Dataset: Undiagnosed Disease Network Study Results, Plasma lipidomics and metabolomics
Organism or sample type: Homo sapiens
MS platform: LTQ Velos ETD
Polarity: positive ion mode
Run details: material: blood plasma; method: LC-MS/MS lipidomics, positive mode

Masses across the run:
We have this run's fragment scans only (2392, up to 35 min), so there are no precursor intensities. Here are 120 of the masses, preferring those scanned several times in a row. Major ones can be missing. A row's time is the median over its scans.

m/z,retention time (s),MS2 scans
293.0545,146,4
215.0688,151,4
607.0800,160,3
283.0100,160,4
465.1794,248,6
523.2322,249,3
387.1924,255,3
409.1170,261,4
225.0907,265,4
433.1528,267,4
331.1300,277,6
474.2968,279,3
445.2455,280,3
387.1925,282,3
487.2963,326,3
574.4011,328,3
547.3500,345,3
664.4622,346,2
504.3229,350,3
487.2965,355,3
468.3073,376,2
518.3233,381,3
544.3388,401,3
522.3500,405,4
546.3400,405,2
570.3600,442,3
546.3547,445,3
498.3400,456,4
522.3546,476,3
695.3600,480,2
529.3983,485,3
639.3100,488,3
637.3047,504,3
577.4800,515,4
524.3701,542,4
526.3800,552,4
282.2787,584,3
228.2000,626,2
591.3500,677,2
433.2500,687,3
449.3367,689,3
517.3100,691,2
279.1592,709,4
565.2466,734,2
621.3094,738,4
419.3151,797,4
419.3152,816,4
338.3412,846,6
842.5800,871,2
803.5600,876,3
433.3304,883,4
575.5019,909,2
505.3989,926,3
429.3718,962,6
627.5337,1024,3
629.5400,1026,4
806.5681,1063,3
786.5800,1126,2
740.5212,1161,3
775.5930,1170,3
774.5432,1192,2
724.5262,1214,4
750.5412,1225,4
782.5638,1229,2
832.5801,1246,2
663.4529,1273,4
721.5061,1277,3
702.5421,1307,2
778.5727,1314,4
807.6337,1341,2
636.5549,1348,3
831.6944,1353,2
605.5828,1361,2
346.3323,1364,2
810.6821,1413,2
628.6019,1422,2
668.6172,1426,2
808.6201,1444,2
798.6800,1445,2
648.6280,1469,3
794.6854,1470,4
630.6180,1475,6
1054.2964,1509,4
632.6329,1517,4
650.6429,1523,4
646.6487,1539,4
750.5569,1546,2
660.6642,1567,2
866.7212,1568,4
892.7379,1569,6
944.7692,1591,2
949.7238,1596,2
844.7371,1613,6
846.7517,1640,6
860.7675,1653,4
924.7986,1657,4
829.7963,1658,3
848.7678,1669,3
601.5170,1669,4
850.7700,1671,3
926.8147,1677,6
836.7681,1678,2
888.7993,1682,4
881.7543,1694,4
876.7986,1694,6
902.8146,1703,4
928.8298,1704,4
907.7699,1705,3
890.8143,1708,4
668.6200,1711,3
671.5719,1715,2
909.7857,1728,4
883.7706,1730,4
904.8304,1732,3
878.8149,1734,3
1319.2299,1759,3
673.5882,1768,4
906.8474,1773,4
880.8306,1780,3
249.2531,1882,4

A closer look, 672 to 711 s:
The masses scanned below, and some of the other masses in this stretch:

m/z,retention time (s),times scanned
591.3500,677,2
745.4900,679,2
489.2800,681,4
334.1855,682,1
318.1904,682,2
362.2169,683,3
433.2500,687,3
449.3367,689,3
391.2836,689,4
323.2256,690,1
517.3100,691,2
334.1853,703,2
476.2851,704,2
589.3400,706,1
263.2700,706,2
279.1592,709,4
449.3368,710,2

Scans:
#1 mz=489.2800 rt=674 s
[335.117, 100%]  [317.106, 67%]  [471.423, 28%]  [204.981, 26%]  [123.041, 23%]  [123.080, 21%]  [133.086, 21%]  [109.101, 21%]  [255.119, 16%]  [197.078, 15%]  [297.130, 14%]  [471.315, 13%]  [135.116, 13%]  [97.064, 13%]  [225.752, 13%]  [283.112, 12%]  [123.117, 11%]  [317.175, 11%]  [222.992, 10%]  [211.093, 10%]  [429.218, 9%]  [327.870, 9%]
Low-mass fragments fit 133.086 C6H13O3+, 123.117 C9H15+, 123.080 C8H11O+, 109.101 C8H13+. Often a marker: 133.086 (polyethylene glycol unit); isomers are possible.

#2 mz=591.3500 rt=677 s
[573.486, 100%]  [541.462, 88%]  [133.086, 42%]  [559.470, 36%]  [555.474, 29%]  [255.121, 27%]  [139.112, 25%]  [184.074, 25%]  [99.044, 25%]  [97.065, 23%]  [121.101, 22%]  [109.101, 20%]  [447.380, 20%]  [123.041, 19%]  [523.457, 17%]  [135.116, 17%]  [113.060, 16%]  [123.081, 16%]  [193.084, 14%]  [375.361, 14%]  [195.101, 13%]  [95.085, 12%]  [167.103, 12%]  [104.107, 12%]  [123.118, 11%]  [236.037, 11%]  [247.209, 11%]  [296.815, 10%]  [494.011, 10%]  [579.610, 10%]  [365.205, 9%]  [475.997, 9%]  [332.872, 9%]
Low-mass fragments fit 139.112 C9H15O+, 135.116 C10H15+, 133.086 C6H13O3+, 123.081 C8H11O+, 121.101 C9H13+, 113.060 C6H9O2+, 109.101 C8H13+, 104.107 C5H14NO+, 99.044 C5H7O2+, 97.065 C6H9O+, 95.085 C7H11+. Often a marker: 133.086 (polyethylene glycol unit); isomers are possible.

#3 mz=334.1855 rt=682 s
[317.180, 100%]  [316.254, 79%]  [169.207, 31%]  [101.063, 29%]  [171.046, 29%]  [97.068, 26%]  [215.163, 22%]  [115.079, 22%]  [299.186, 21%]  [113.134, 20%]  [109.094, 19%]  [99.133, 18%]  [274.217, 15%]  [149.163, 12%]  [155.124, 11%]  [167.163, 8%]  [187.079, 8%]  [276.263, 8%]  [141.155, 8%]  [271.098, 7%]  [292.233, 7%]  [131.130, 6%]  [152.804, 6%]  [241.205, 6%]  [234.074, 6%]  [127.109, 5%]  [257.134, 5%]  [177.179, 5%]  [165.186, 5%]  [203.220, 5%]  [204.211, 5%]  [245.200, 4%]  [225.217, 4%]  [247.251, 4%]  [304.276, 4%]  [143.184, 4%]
Ion formula C15H28NO7+; adduct and structure open. This scan alone may not settle the call.

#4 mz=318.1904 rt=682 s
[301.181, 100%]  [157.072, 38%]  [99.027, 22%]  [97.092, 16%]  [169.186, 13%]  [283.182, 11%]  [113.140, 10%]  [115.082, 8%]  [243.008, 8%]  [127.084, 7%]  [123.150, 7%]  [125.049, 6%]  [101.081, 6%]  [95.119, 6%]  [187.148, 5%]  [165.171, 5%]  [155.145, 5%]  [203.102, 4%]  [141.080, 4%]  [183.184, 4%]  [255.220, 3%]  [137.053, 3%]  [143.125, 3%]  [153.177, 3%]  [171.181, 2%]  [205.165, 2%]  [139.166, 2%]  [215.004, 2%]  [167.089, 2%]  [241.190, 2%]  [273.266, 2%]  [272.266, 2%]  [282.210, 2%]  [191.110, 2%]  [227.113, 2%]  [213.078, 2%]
Ion formula C15H28NO6+; adduct and structure open. This scan alone may not settle the call. Much of the strong signal is not assigned to this ion.

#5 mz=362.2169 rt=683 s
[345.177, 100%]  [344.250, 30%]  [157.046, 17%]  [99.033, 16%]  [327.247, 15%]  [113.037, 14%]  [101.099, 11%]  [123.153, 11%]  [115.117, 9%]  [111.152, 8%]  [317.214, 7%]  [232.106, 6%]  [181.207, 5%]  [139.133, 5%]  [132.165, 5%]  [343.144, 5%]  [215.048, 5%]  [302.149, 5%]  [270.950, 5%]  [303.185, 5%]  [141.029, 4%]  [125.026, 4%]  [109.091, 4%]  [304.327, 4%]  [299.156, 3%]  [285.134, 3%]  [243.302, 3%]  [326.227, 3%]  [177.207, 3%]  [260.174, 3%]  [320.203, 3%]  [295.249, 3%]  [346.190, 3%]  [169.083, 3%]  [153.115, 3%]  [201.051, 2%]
Ion formula C17H32NO7+; adduct and structure open. This scan alone may not settle the call.

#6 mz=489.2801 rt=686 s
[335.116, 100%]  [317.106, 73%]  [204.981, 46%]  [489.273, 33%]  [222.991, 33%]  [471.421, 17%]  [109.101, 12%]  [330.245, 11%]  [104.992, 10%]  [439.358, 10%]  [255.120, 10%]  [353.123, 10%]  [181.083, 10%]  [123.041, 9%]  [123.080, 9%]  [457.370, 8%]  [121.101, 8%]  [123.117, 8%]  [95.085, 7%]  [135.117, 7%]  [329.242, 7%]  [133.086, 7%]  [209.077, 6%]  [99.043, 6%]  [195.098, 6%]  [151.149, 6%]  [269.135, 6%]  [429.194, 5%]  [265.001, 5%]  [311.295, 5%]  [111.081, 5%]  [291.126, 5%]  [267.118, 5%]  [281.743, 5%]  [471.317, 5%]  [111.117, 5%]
Low-mass fragments fit 135.117 C10H15+, 133.086 C6H13O3+, 123.117 C9H15+, 123.080 C8H11O+, 121.101 C9H13+, 109.101 C8H13+, 95.085 C7H11+.

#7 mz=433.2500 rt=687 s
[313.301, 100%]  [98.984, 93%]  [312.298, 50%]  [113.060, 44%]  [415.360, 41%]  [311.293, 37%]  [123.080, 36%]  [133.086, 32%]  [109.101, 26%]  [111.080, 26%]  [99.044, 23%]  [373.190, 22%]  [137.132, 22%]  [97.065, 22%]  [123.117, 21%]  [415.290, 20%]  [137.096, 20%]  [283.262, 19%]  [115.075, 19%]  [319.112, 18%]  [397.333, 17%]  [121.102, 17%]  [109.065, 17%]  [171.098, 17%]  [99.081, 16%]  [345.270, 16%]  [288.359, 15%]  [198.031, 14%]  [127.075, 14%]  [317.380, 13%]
Low-mass fragments fit 137.132 C10H17+, 137.096 C9H13O+, 133.086 C6H13O3+, 123.117 C9H15+, 123.080 C8H11O+, 115.075 C6H11O2+, 113.060 C6H9O2+, 111.080 C7H11O+, 109.101 C8H13+, 109.065 C7H9O+, 99.081 C6H11O+, 99.044 C5H7O2+, 97.065 C6H9O+. Often a marker: 133.086 (polyethylene glycol unit); isomers are possible.

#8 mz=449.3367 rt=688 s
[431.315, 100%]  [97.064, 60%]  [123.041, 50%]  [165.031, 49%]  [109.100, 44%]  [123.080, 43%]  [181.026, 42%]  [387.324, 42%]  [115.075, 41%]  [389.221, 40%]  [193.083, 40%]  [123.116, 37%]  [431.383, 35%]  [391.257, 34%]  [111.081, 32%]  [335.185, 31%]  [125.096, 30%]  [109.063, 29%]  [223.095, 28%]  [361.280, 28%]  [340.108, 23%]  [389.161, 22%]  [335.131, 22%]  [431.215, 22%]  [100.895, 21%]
Best ion formula, uncertain: C26H45N2O4+. This scan alone may not settle the call.

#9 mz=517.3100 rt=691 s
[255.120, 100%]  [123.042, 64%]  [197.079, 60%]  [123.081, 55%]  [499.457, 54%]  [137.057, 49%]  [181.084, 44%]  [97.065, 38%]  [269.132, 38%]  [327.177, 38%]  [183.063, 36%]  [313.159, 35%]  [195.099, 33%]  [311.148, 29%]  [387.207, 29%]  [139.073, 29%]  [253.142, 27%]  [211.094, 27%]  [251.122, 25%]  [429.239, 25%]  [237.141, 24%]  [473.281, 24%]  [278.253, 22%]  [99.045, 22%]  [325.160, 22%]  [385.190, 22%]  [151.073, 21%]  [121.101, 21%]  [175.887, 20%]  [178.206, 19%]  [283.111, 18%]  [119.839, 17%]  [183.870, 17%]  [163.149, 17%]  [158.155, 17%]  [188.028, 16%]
Low-mass fragments fit 123.081 C8H11O+, 121.101 C9H13+, 99.045 C5H7O2+, 97.065 C6H9O+.

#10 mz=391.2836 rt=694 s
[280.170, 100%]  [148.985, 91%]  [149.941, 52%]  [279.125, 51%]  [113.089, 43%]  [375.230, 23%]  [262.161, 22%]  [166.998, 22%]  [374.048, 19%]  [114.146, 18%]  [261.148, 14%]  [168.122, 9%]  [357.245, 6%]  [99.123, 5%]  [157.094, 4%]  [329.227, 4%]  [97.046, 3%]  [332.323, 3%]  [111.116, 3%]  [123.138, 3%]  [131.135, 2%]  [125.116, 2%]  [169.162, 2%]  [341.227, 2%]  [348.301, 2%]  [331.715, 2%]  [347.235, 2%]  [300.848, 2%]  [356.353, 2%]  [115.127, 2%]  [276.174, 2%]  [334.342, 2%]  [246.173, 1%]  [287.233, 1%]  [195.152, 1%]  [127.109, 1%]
Best ion formula, uncertain: C24H39O4+. Much of the strong signal is not assigned to this ion.

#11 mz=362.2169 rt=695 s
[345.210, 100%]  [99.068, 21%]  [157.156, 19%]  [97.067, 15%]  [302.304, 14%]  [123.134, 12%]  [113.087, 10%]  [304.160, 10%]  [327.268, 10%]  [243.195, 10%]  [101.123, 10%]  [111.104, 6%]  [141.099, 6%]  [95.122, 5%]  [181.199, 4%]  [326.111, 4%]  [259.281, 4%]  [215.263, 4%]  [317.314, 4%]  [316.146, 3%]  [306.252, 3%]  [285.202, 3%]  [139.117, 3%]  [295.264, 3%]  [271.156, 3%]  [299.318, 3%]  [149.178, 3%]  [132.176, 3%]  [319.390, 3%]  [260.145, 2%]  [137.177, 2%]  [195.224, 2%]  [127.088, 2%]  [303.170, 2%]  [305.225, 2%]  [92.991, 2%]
Ion formula C17H32NO7+; adduct and structure open. This scan alone may not settle the call.

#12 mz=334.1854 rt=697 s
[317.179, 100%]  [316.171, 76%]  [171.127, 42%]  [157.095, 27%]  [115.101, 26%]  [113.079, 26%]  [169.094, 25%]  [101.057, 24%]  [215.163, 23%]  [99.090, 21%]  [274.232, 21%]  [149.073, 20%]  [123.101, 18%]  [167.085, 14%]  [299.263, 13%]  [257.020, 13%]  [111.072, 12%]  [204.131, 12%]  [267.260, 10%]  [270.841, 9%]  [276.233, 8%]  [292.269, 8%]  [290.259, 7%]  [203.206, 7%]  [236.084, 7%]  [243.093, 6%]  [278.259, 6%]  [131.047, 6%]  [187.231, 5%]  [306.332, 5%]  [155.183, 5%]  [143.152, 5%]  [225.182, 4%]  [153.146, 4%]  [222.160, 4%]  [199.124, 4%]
Ion formula C15H28NO7+; adduct and structure open. This scan alone may not settle the call.

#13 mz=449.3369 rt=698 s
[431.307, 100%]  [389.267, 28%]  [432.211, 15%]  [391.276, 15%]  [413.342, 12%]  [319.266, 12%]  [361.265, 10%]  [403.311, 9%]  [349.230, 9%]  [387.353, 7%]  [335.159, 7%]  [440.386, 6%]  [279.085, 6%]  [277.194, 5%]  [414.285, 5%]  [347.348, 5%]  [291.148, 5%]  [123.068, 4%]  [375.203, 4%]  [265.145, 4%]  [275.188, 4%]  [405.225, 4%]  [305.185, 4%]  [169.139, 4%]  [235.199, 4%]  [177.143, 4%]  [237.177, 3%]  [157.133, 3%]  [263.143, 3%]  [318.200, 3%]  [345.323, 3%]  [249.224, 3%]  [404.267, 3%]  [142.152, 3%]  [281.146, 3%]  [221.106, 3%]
Best ion formula, uncertain: C26H45N2O4+. This scan alone may not settle the call.

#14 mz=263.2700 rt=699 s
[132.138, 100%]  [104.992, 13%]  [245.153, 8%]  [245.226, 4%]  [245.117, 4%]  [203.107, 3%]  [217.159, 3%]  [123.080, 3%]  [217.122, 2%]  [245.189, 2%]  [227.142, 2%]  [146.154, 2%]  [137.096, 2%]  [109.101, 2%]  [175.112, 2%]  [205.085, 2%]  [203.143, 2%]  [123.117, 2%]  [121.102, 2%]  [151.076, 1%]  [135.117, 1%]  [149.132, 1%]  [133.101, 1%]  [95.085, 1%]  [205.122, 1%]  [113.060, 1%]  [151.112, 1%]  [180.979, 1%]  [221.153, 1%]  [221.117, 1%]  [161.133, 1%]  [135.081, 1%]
Best ion formula, uncertain: C14H35N2O2+.
Peaks:
- 132.138 C7H18NO+

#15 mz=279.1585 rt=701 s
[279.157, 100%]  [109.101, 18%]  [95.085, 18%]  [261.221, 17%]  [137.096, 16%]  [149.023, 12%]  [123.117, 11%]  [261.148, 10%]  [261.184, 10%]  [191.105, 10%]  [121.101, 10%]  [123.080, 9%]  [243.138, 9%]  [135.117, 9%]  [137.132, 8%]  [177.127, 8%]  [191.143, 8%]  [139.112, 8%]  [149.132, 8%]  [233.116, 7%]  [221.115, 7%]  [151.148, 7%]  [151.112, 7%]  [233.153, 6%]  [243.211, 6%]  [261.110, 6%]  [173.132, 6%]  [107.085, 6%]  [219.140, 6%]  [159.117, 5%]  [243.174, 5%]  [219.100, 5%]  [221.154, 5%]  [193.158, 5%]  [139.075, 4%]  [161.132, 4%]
Ion C16H23O4+, likely [M+H]+ of C16H22O4; structure open.
Ranked candidates for C16H22O4 [M+H]+:
- Dibutyl phthalate, CCCCOC(=O)c1ccccc1C(=O)OCCCC, p=0.10
- other, p=0.90
Peaks:
- 279.157 C16H23O4+ (precursor)
- 261.148 C16H21O3+ (loss of H2O)
- 243.138 C16H19O2+ (loss of 2 H2O)
- 233.153 C15H21O2+ (loss of CH2O2)
- 221.154 C14H21O2+ (loss of C2H2O2)
- 193.158 C13H21O+ (loss of C3H2O3)
- 191.143 C13H19O+ (loss of C3H4O3)
- 177.127 C12H17O+
- 173.132 C13H17+
- 161.132 C12H17+
- 159.117 C12H15+
- 151.148 C11H19+
- 151.112 C10H15O+
- 149.132 C11H17+
- 149.023 C8H5O3+
- 139.112 C9H15O+
- 139.075 C8H11O2+
- 137.132 C10H17+
- 137.096 C9H13O+
- 135.117 C10H15+
- 123.117 C9H15+
- 123.080 C8H11O+
- 121.101 C9H13+
- 109.101 C8H13+
- 107.085 C8H11+
- 95.085 C7H11+

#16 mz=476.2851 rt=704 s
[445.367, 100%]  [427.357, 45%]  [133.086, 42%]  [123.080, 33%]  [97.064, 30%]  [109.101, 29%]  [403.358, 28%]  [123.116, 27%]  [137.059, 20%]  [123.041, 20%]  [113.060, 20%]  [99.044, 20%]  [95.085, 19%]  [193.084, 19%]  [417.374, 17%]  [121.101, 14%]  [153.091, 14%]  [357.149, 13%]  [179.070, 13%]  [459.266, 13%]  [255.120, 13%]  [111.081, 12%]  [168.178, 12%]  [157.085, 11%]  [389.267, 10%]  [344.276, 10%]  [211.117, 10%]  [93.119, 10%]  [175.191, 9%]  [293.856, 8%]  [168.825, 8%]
Low-mass fragments fit 123.116 C9H15+, 123.080 C8H11O+, 121.101 C9H13+, 113.060 C6H9O2+, 111.081 C7H11O+, 109.101 C8H13+, 95.085 C7H11+.

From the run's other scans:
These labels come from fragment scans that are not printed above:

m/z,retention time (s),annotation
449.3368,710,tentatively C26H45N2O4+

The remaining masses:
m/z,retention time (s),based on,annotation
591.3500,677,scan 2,unassigned
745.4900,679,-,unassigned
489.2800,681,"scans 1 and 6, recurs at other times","unassigned (perhaps background, or a peak's tail)"
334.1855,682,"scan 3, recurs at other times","probably C15H28NO7+ (perhaps background, or a peak's tail)"
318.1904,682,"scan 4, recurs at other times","probably C15H28NO6+ (the spectrum may be mixed) (perhaps background, or a peak's tail)"
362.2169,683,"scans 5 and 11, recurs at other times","probably C17H32NO7+ (perhaps background, or a peak's tail)"
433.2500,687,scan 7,unassigned
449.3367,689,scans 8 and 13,tentatively C26H45N2O4+
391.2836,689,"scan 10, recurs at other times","tentatively C24H39O4+ (the spectrum may be mixed) (perhaps background, or a peak's tail)"
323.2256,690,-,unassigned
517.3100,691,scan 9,unassigned
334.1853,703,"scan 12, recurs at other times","probably C15H28NO7+ (perhaps background, or a peak's tail)"
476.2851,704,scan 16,unassigned
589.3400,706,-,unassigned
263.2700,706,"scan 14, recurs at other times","tentatively C14H35N2O2+ (perhaps background, or a peak's tail)"
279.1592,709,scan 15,probably C16H22O4 [M+H]+